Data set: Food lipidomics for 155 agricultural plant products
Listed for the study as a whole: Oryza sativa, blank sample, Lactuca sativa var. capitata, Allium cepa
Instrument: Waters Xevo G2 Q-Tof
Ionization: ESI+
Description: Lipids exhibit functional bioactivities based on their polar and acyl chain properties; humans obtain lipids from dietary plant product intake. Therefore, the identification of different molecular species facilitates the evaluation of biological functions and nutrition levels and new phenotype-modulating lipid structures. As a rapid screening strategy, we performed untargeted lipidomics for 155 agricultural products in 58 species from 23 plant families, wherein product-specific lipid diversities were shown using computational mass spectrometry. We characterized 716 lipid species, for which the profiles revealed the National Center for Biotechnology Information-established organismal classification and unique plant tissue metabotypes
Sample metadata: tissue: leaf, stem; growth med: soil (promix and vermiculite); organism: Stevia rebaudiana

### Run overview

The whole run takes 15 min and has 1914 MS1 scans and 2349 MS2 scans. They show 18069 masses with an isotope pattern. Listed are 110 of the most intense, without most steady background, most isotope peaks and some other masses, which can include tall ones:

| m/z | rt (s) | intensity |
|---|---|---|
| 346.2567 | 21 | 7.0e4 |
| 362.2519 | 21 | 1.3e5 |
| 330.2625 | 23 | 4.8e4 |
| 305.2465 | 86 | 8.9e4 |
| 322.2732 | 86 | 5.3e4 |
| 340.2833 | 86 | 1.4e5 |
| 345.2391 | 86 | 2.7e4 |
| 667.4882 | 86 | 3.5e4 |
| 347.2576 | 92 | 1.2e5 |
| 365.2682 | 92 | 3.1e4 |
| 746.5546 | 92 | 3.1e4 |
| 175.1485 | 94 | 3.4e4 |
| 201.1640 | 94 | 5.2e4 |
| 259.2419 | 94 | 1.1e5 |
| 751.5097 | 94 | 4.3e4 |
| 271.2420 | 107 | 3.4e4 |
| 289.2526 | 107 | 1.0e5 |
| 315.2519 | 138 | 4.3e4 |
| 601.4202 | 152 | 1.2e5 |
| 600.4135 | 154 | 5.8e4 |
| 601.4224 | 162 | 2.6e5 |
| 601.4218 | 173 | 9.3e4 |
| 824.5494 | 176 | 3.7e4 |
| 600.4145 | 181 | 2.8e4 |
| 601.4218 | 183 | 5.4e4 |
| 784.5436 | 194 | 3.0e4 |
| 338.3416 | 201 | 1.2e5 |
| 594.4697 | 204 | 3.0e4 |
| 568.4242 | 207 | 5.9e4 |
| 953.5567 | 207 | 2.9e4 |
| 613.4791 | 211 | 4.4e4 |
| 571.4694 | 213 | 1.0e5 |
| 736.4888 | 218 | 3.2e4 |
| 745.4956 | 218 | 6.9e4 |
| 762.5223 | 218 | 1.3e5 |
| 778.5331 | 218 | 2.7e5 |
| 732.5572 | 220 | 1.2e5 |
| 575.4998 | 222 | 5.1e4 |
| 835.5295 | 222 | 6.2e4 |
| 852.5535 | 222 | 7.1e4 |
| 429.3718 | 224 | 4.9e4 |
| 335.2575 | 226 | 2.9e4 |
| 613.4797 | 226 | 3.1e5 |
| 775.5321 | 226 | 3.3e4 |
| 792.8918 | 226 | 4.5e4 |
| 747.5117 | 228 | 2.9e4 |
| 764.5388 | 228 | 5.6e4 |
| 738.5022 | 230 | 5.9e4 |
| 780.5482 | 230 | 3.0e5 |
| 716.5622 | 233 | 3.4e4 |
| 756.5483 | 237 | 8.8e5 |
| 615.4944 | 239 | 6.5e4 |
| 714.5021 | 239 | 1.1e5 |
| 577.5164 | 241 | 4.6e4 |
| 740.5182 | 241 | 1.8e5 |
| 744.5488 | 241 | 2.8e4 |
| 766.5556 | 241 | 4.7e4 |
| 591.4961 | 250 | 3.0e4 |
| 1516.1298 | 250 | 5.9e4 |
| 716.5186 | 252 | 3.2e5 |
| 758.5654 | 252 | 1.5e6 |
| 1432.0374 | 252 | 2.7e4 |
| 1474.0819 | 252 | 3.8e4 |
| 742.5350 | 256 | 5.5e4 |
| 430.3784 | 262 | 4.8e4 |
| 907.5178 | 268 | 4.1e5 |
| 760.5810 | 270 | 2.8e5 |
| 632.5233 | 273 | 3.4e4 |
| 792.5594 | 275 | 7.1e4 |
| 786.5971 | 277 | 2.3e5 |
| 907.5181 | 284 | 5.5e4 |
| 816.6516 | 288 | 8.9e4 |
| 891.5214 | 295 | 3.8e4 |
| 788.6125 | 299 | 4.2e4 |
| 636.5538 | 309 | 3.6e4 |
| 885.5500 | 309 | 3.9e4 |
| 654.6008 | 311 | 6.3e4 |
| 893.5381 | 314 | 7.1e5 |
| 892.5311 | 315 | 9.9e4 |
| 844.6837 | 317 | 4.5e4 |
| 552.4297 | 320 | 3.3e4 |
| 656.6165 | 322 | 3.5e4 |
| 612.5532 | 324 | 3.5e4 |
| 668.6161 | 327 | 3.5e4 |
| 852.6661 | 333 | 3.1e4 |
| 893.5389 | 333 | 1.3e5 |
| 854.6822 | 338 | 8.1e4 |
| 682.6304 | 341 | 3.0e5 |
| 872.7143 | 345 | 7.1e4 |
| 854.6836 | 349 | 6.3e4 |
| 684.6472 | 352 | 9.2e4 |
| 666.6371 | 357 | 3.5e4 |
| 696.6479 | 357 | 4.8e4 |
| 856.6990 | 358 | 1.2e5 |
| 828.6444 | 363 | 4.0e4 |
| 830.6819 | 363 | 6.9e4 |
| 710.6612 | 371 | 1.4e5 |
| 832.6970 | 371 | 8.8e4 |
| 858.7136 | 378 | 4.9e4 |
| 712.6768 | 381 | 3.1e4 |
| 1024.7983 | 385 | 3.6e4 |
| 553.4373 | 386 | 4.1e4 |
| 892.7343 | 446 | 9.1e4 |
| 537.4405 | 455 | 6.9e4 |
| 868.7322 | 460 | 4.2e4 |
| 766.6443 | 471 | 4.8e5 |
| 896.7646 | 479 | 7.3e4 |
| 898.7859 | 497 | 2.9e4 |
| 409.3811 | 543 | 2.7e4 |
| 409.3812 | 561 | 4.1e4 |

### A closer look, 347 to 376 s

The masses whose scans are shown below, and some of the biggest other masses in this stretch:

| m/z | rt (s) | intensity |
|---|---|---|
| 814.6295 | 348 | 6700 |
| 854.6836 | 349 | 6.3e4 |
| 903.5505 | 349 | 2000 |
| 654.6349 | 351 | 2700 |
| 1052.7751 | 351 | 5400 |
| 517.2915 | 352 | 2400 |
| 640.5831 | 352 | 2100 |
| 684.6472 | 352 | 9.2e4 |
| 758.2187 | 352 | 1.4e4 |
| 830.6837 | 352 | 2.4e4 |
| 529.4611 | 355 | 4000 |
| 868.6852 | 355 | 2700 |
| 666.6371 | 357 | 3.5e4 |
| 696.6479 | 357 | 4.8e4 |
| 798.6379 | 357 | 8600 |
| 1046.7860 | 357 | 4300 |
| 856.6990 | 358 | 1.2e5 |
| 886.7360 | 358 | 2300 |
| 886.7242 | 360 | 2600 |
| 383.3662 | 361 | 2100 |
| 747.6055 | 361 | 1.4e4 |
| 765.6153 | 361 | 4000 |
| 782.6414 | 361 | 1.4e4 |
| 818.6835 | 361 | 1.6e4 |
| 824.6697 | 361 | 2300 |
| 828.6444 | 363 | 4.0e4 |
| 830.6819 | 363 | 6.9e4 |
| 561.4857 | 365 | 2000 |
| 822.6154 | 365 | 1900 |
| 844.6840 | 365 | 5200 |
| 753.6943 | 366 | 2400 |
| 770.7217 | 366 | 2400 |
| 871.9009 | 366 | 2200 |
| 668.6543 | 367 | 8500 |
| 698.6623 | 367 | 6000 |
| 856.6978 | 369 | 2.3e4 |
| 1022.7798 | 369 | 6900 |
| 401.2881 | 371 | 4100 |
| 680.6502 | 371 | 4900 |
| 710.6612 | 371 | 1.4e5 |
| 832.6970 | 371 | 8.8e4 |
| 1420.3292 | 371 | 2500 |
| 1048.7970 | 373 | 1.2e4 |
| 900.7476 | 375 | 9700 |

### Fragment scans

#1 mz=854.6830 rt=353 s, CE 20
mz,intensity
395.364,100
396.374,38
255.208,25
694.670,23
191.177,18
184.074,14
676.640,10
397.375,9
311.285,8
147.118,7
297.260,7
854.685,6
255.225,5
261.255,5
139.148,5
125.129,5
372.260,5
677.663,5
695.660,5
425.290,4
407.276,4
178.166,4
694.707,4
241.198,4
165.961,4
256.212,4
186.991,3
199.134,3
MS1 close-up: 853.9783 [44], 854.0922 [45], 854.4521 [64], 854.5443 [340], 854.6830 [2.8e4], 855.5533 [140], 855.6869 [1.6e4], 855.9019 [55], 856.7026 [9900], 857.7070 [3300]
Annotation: [M+NH4]+ of C53H88O7; a weak lead is CCCCCC=CCC=CCCCCCCCC(=O)OCC1OC(OC2CCC3(C)C(=CCC4C3CCC3(C)C(C(C)C=CC(CC)C(C)C)CCC43)C2)C(O)C(O)C1O or something close to it. Class: Steroids and steroid derivatives.
Assigned peaks:
- m/z 854.685 C53H92NO7+ (precursor)
- m/z 695.660 C44H87O5+
- m/z 677.663 C48H85O+
- m/z 676.640 C47H82NO+
- m/z 425.290 C24H41O6+
- m/z 395.364 C29H47+
- m/z 297.260 C22H33+
- m/z 261.255 C19H33+
- m/z 255.208 C19H27+
- m/z 147.118 C11H15+
- m/z 139.148 C10H19+

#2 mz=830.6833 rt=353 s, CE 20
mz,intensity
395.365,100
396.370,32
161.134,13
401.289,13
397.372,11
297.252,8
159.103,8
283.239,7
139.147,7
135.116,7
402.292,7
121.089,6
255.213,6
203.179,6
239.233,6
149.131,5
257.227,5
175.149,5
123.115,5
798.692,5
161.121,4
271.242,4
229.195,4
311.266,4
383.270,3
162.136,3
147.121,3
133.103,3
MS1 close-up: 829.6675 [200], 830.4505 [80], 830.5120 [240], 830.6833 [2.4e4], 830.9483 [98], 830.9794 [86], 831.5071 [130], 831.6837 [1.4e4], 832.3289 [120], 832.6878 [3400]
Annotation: [M+NH4]+ of C51H88O7; a weak lead is 16:0-Glc-Stigmasterol, CCCCCCCCCCCCCCCC(=O)OCC1OC(OC2CCC3(C)C(=CCC4C3CCC3(C)C(C(C)C=CC(CC)C(C)C)CCC43)C2)C(O)C(O)C1O or something close to it. Class: Steroids and steroid derivatives.
Assigned peaks:
- m/z 401.289 C22H41O6+
- m/z 395.365 C29H47+
- m/z 283.239 C21H31+
- m/z 271.242 C20H31+
- m/z 257.227 C19H29+
- m/z 255.213 C19H27+
- m/z 203.179 C15H23+
- m/z 175.149 C13H19+
- m/z 161.134 C12H17+
- m/z 159.103 C8H15O3+
- m/z 149.131 C11H17+
- m/z 139.147 C10H19+
- m/z 135.116 C10H15+

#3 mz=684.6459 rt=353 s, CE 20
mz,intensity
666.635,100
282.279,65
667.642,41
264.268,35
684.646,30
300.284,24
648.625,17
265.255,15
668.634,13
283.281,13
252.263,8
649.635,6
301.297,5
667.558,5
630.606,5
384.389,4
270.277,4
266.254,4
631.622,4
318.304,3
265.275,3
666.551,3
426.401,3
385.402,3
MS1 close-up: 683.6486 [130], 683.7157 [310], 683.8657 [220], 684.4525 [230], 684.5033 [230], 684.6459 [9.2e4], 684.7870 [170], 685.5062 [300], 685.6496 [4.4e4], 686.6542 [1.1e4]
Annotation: Tentatively the lipid Cer 42:0;O4 (C42H85NO5, [M+H]+).
Assigned peaks:
- m/z 684.646 C42H86NO5+ (precursor)
- m/z 666.635 C42H84NO4+ (loss of H2O)
- m/z 648.625 C42H82NO3+ (loss of 2 H2O)
- m/z 630.606 C38H80NO5+ (loss of C4H6)
- m/z 282.279 C18H36NO+
- m/z 265.255 C18H33O+
- m/z 264.268 C18H34N+

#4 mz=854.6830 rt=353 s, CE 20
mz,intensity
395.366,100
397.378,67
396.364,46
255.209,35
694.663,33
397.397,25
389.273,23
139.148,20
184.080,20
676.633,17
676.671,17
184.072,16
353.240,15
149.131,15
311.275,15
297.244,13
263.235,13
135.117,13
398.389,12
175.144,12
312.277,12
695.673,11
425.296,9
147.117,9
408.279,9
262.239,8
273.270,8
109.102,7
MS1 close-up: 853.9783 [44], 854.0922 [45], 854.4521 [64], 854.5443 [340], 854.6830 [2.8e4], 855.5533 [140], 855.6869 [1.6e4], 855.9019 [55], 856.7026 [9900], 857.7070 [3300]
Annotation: Tentative composition C53H92NO7+. Class: Steroids and steroid derivatives.
Assigned peaks:
- m/z 695.673 C48H87O2+
- m/z 676.671 C48H86N+
- m/z 676.633 C47H82NO+
- m/z 408.279 C23H38NO5+
- m/z 396.364 C28H46N+
- m/z 395.366 C29H47+
- m/z 311.275 C23H35+
- m/z 297.244 C18H33O3+
- m/z 263.235 C18H31O+
- m/z 262.239 C14H32NO3+
- m/z 255.209 C19H27+
- m/z 184.080 C5H14NO6+
- m/z 149.131 C11H17+
- m/z 147.117 C11H15+
- m/z 139.148 C10H19+
- m/z 135.117 C10H15+
- m/z 109.102 C8H13+

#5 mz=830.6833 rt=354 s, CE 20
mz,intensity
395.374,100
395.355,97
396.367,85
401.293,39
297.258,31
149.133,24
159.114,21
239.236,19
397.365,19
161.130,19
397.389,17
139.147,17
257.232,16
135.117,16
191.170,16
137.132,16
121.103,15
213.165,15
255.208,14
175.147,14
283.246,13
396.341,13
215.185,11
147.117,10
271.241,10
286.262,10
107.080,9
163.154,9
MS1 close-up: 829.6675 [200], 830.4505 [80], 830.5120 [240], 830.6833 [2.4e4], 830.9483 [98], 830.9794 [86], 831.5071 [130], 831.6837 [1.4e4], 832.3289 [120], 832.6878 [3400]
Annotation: Tentative composition C51H92NO7+. Class: Steroids and steroid derivatives.
Assigned peaks:
- m/z 397.365 C25H49O3+
- m/z 396.367 C28H46N+
- m/z 297.258 C22H33+
- m/z 271.241 C20H31+
- m/z 255.208 C19H27+
- m/z 239.236 C16H31O+
- m/z 213.165 C16H21+
- m/z 175.147 C13H19+
- m/z 149.133 C11H17+
- m/z 147.117 C11H15+
- m/z 139.147 C10H19+
- m/z 137.132 C10H17+
- m/z 135.117 C10H15+

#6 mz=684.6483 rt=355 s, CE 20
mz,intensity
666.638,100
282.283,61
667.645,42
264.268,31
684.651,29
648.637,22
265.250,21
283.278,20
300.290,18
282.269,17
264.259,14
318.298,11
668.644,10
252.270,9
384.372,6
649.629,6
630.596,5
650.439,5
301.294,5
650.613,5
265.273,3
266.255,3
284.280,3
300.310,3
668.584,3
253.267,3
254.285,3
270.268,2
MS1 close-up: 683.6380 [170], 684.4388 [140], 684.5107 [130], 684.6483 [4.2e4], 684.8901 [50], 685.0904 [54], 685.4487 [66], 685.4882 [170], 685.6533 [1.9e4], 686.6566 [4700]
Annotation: Tentatively the lipid Cer 42:0;O4 (C42H85NO5, [M+H]+).
Assigned peaks:
- m/z 684.651 C42H86NO5+ (precursor)
- m/z 666.638 C42H84NO4+ (loss of H2O)
- m/z 650.613 C41H80NO4+
- m/z 318.298 C18H40NO3+
- m/z 300.290 C18H38NO2+
- m/z 265.250 C18H33O+
- m/z 264.268 C18H34N+
- m/z 252.270 C17H34N+

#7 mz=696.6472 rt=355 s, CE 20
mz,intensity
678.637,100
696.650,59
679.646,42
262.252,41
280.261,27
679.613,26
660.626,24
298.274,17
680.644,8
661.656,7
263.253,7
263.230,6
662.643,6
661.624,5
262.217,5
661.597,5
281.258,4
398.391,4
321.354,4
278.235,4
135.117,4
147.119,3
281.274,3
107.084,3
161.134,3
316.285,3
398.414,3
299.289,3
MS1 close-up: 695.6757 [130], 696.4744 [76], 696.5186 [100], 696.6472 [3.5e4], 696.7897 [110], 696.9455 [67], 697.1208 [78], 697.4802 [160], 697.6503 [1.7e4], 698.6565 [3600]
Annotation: C43H86NO5+; most likely C43H85NO5 as [M+H]+. No structure assigned. Class: Sphingolipids.
Assigned peaks:
- m/z 696.650 C43H86NO5+ (precursor)
- m/z 678.637 C43H84NO4+ (loss of H2O)
- m/z 660.626 C43H82NO3+ (loss of 2 H2O)
- m/z 321.354 C23H45+
- m/z 298.274 C18H36NO2+
- m/z 280.261 C18H34NO+
- m/z 262.252 C18H32N+
- m/z 262.217 C17H28NO+

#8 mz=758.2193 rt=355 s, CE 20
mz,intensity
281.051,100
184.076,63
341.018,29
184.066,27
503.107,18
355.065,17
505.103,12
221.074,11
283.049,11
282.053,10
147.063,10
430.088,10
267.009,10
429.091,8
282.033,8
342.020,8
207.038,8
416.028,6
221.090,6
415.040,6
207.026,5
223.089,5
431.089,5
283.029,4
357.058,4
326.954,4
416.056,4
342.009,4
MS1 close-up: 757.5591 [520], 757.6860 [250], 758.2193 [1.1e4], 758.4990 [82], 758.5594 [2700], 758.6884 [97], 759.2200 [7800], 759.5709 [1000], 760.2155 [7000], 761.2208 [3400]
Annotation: Reads as siloxane background ion. This scan alone may not settle the call.

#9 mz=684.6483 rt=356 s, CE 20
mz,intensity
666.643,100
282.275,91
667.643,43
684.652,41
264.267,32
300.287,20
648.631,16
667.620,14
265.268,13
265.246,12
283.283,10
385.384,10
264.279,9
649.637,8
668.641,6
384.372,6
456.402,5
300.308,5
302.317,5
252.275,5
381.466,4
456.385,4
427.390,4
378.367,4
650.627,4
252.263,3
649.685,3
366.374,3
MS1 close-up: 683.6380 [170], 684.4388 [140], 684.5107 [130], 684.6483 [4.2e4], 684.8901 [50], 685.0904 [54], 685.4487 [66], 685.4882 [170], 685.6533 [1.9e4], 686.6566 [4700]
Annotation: Tentatively the lipid Cer 42:0;O4 (C42H85NO5, [M+H]+).
Assigned peaks:
- m/z 684.652 C42H86NO5+ (precursor)
- m/z 667.620 C42H83O5+ (loss of NH3)
- m/z 666.643 C42H84NO4+ (loss of H2O)
- m/z 648.631 C42H82NO3+ (loss of 2 H2O)
- m/z 456.402 C27H54NO4+
- m/z 300.287 C18H38NO2+
- m/z 264.267 C18H34N+

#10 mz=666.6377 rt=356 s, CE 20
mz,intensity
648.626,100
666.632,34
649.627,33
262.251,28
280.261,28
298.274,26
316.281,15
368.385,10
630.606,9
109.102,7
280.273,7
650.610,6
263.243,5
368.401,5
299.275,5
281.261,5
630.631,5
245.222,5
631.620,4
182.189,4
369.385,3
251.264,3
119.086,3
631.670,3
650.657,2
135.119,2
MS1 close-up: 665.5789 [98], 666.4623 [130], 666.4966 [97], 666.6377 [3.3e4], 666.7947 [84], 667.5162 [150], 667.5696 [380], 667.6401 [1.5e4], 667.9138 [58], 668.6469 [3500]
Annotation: Tentatively the lipid Cer 42:1;O3 (C42H83NO4, [M+H]+).
Assigned peaks:
- m/z 666.632 C42H84NO4+ (precursor)
- m/z 650.610 C41H80NO4+ (loss of CH4)
- m/z 648.626 C42H82NO3+ (loss of H2O)
- m/z 368.385 C24H50NO+
- m/z 316.281 C18H38NO3+
- m/z 298.274 C18H36NO2+
- m/z 280.261 C18H34NO+
- m/z 262.251 C18H32N+
- m/z 109.102 C8H13+

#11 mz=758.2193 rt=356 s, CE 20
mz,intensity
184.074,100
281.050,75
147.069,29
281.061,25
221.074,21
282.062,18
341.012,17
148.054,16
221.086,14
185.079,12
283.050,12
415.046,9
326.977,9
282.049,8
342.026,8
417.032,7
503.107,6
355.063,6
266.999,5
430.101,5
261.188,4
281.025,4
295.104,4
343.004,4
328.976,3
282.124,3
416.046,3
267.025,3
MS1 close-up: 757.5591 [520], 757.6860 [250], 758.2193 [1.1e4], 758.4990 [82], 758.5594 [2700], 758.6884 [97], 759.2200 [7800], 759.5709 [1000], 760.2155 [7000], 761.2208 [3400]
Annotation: Reads as siloxane background ion. This scan alone may not settle the call.

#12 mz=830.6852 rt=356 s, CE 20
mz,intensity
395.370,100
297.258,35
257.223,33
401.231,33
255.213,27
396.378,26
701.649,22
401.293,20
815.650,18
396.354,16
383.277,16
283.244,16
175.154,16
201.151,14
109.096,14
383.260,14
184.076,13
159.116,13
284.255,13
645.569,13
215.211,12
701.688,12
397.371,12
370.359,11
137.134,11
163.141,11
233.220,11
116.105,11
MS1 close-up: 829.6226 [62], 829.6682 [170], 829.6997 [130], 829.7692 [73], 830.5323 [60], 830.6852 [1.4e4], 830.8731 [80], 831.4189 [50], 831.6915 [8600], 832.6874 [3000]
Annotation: C51H92NO7+; most likely C51H88O7 as [M+NH4]+. No structure assigned. Class: Steroids and steroid derivatives.
Assigned peaks:
- m/z 701.688 C47H89O3+
- m/z 701.649 C46H85O4+
- m/z 645.569 C38H77O7+
- m/z 395.370 C29H47+
- m/z 383.260 C25H35O3+
- m/z 297.258 C22H33+
- m/z 284.255 C17H34NO2+
- m/z 283.244 C21H31+
- m/z 255.213 C19H27+
- m/z 184.076 C12H10NO+
- m/z 159.116 C12H15+

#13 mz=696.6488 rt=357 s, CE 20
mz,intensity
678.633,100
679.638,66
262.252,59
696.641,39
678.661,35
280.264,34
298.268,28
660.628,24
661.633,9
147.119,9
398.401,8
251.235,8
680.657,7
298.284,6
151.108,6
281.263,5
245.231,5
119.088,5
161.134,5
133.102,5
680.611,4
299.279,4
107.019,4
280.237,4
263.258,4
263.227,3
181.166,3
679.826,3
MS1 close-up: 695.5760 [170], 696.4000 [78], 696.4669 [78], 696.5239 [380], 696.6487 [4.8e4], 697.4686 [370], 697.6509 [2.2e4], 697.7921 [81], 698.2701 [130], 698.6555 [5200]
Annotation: Tentatively the lipid Cer 43:1;O4 (C43H85NO5, [M+H]+).
Assigned peaks:
- m/z 680.611 C42H82NO5+ (loss of CH4)
- m/z 678.633 C43H84NO4+ (loss of H2O)
- m/z 660.628 C43H82NO3+ (loss of 2 H2O)
- m/z 398.401 C25H52NO2+
- m/z 280.264 C18H34NO+
- m/z 262.252 C18H32N+
- m/z 251.235 C17H31O+
- m/z 133.102 C10H13+

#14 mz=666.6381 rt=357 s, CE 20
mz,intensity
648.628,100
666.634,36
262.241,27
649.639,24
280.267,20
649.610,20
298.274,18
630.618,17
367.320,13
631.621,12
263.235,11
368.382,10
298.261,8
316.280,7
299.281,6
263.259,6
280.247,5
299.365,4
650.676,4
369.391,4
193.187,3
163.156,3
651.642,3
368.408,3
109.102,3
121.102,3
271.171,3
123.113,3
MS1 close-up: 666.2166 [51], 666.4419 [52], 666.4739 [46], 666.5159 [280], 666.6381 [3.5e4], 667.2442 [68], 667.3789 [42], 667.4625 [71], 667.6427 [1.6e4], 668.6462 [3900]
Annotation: Composition C42H84NO4+; not identified further. Class: Sphingolipids. This scan alone may not settle the call.
Assigned peaks:
- m/z 666.634 C42H84NO4+ (precursor)
- m/z 649.610 C42H81O4+ (loss of NH3)
- m/z 648.628 C42H82NO3+ (loss of H2O)
- m/z 630.618 C42H80NO2+ (loss of 2 H2O)
- m/z 367.320 C23H43O3+
- m/z 298.274 C18H36NO2+
- m/z 263.235 C18H31O+

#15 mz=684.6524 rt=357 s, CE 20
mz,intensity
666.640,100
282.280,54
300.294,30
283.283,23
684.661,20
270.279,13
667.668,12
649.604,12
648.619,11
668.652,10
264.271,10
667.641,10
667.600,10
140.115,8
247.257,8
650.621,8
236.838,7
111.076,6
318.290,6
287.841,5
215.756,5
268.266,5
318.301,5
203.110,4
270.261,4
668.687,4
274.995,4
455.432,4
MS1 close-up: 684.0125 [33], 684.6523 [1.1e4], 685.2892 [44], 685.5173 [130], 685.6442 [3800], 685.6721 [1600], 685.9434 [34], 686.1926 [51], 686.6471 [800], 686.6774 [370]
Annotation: Tentatively the lipid Cer 42:0;O4 (C42H85NO5, [M+H]+).
Assigned peaks:
- m/z 666.640 C42H84NO4+ (loss of H2O)
- m/z 318.301 C18H40NO3+
- m/z 282.280 C18H36NO+
- m/z 270.279 C17H36NO+
- m/z 268.266 C17H34NO+
- m/z 264.271 C18H34N+

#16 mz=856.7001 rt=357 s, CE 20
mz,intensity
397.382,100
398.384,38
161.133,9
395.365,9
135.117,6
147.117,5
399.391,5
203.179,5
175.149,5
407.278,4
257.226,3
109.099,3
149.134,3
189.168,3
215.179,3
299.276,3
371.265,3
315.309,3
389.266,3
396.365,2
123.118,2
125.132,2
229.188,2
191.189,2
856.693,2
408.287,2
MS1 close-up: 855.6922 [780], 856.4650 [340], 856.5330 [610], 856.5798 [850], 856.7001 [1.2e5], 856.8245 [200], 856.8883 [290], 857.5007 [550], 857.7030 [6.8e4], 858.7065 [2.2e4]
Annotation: [M+NH4]+ of C53H90O7; a weak lead is CCCCCC=CCC=CCCCCCCCC(=O)OCC1OC(OC2CCC3(C)C(=CCC4C3CCC3(C)C(C(C)CCC(CC)C(C)C)CCC43)C2)C(O)C(O)C1O or something close to it. Class: Steroids and steroid derivatives.
Assigned peaks:
- m/z 856.693 C53H94NO7+ (precursor)
- m/z 397.382 C29H49+
- m/z 395.365 C29H47+
- m/z 203.179 C15H23+
- m/z 175.149 C13H19+
- m/z 161.133 C12H17+
- m/z 147.117 C11H15+
- m/z 135.117 C10H15+

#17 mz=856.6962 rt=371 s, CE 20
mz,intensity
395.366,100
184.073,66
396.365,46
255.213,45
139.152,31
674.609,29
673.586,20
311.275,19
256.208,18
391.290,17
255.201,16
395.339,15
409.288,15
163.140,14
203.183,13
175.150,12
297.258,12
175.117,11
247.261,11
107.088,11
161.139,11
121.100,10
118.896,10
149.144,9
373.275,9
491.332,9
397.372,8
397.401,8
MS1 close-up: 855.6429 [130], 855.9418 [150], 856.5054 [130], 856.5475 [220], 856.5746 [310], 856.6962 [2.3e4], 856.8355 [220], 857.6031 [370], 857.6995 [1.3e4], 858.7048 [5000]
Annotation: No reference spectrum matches. Formula: undetermined. By mass alone: 161.139 C6H17N4O+.

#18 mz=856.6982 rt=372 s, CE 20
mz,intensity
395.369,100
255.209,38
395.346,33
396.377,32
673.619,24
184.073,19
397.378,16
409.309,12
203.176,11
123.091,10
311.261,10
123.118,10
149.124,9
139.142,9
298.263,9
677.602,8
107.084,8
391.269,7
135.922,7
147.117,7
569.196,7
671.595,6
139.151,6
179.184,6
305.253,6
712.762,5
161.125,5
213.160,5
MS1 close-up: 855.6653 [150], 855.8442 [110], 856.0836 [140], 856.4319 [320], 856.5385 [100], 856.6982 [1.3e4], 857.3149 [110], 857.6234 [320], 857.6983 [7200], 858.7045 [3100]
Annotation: C53H94NO7+; most likely C53H90O7 as [M+NH4]+. No structure assigned. Class: Steroids and steroid derivatives.
Assigned peaks:
- m/z 673.619 C44H81O4+
- m/z 671.595 C44H79O4+
- m/z 409.309 C28H41O2+
- m/z 395.369 C29H47+
- m/z 391.269 C20H39O7+
- m/z 255.209 C19H27+
- m/z 147.117 C11H15+
- m/z 123.118 C9H15+
- m/z 107.084 C8H11+
Chance of each structure for C53H90O7 [M+NH4]+:
- Isofucosterol 3-O-[6-O-(9-Octadecenoyl)-b-glucopyranoside], CC=C(CCC(C)C1CCC2C3CC=C4CC(OC5OC(COC(=O)CCCCCCCC=CCCCCCCCC)C(O)C(O)C5O)CCC4(C)C3CCC12C)C(C)C, p=0.14
- CCCCCC=CCC=CCCCCCCCC(=O)OCC1OC(OC2CCC3(C)C(=CCC4C3CCC3(C)C(C(C)CCC(CC)C(C)C)CCC43)C2)C(O)C(O)C1O, p=0.08
- CCCCCCCCC=CCCCCCCCC(=O)OCC1OC(OC2CCC3(C)C(=CCC4C3CCC3(C)C(C(C)C=CC(CC)C(C)C)CCC43)C2)C(O)C(O)C1O, p=0.06
- CCCCCCCCCC=CCCCCCCCC(=O)OCC1OC(OC2CCC3(C)C(=CCC4C3CCC3(C)C(C(C)C=CC(C)C(C)C)CCC43)C2)C(O)C(O)C1O, p=0.04
- C=C(C)C(CC)CCC(C)C1CCC2C3CC=C4CC(OC5OC(COC(=O)CCCCCCC=CCCCCCCCCC)C(O)C(O)C5O)CCC4(C)C3CCC12C, p=0.04
- other, p=0.64

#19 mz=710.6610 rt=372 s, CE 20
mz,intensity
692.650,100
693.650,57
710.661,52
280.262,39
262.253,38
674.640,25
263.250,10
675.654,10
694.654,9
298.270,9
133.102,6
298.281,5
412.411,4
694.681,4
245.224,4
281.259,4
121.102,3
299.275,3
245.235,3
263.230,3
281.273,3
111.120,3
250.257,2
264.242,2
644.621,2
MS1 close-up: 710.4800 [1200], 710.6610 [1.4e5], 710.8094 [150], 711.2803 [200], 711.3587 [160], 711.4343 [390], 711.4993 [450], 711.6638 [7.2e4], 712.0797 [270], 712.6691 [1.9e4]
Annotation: C44H88NO5+; most likely C44H87NO5 as [M+H]+. No structure assigned. Class: Sphingolipids.
Assigned peaks:
- m/z 710.661 C44H88NO5+ (precursor)
- m/z 692.650 C44H86NO4+ (loss of H2O)
- m/z 674.640 C44H84NO3+ (loss of 2 H2O)
- m/z 412.411 C26H54NO2+
- m/z 280.262 C18H34NO+
- m/z 262.253 C18H32N+
- m/z 133.102 C10H13+

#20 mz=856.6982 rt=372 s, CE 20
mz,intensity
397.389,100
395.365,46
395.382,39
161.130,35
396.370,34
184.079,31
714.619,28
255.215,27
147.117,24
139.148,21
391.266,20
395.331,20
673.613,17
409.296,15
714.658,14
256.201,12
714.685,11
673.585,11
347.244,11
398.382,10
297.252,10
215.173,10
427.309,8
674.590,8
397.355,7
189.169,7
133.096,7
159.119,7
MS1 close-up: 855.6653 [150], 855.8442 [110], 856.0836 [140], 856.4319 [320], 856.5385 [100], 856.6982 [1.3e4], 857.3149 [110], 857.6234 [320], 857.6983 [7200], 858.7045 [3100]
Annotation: Tentative composition C53H94NO7+. Class: Steroids and steroid derivatives. This scan alone may not settle the call.
Assigned peaks:
- m/z 714.685 C51H88N+
- m/z 714.619 C42H84NO7+
- m/z 674.590 C39H80NO7+
- m/z 673.613 C44H81O4+
- m/z 409.296 C24H41O5+
- m/z 398.382 C28H48N+
- m/z 395.365 C29H47+
- m/z 395.331 C28H43O+
- m/z 347.244 C18H35O6+
- m/z 147.117 C11H15+
- m/z 139.148 C10H19+

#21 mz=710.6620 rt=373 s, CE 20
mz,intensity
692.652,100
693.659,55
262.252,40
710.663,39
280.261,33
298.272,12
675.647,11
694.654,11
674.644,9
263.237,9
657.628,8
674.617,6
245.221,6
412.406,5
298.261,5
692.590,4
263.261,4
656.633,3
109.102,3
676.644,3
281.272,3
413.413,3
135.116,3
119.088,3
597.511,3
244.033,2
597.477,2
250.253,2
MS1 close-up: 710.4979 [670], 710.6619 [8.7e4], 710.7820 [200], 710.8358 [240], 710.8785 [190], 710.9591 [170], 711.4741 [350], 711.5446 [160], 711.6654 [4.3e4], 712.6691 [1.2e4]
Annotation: C44H88NO5+; most likely C44H87NO5 as [M+H]+. No structure assigned.
Assigned peaks:
- m/z 710.663 C44H88NO5+ (precursor)
- m/z 692.652 C44H86NO4+ (loss of H2O)
- m/z 674.644 C44H84NO3+ (loss of 2 H2O)
- m/z 298.272 C18H36NO2+
- m/z 280.261 C18H34NO+
- m/z 263.237 C18H31O+
- m/z 262.252 C18H32N+

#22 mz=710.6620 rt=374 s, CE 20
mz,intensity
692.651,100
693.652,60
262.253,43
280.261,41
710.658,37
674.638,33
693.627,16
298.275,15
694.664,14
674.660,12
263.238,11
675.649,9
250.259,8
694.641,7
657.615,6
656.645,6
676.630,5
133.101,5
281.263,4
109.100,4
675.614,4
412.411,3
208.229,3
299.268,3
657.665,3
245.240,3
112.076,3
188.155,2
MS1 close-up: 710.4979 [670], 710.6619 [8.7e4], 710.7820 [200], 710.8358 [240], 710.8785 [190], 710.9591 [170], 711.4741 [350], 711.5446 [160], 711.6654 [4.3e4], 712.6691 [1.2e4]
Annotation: C44H88NO5+; most likely C44H87NO5 as [M+H]+. No structure assigned. Class: Sphingolipids.
Assigned peaks:
- m/z 710.658 C44H88NO5+ (precursor)
- m/z 694.641 C43H84NO5+ (loss of CH4)
- m/z 692.651 C44H86NO4+ (loss of H2O)
- m/z 676.630 C43H82NO4+
- m/z 674.638 C44H84NO3+ (loss of 2 H2O)
- m/z 657.615 C44H81O3+ (loss of 2 H2O + NH3)
- m/z 298.275 C18H36NO2+
- m/z 280.261 C18H34NO+
- m/z 263.238 C18H31O+
- m/z 262.253 C18H32N+
- m/z 133.101 C10H13+
- m/z 109.100 C8H13+

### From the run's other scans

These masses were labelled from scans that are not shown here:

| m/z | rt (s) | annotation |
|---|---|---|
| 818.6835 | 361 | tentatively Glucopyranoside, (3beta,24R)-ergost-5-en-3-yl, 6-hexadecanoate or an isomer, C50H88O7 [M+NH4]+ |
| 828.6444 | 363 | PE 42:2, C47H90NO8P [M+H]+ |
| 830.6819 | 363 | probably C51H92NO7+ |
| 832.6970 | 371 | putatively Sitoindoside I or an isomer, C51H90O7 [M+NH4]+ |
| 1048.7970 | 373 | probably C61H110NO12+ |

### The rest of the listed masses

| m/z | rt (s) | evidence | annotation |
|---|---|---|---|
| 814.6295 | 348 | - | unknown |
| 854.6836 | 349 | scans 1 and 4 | tentatively CCCCCC=CCC=CCCCCCCCC(=O)OCC1OC(OC2CCC3(C)C(=CCC4C3CCC3(C)C(C(C)C=CC(CC)C(C)C)CCC43)C2)C(O)C(O)C1O or an isomer, C53H88O7 [M+NH4]+ |
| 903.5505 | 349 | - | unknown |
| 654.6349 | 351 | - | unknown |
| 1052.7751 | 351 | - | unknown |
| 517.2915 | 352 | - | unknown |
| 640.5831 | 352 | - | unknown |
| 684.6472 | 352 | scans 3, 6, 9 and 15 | tentatively Cer 42:0;O4, C42H85NO5 [M+H]+ |
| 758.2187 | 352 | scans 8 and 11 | probably a siloxane background ion |
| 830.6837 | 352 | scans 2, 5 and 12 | tentatively 16:0-Glc-Stigmasterol or an isomer, C51H88O7 [M+NH4]+ |
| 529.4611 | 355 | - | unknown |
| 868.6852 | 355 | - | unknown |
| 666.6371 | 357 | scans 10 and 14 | tentatively Cer 42:1;O3, C42H83NO4 [M+H]+ |
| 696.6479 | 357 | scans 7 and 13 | tentatively Cer 43:1;O4, C43H85NO5 [M+H]+ |
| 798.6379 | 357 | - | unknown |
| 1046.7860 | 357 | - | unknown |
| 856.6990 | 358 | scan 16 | tentatively CCCCCC=CCC=CCCCCCCCC(=O)OCC1OC(OC2CCC3(C)C(=CCC4C3CCC3(C)C(C(C)CCC(CC)C(C)C)CCC43)C2)C(O)C(O)C1O or an isomer, C53H90O7 [M+NH4]+ |
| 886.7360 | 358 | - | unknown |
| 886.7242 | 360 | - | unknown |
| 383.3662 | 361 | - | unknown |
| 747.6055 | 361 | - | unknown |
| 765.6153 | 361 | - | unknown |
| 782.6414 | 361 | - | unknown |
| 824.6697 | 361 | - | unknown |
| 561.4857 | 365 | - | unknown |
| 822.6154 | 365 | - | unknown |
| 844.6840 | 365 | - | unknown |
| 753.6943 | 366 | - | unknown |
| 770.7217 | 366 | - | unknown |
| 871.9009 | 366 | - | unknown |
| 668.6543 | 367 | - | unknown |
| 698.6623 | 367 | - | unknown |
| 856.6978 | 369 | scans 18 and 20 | probably C53H90O7 [M+NH4]+ |
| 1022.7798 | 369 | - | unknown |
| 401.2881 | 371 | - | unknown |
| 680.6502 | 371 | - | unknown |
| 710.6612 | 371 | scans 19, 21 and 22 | probably C44H87NO5 [M+H]+ |
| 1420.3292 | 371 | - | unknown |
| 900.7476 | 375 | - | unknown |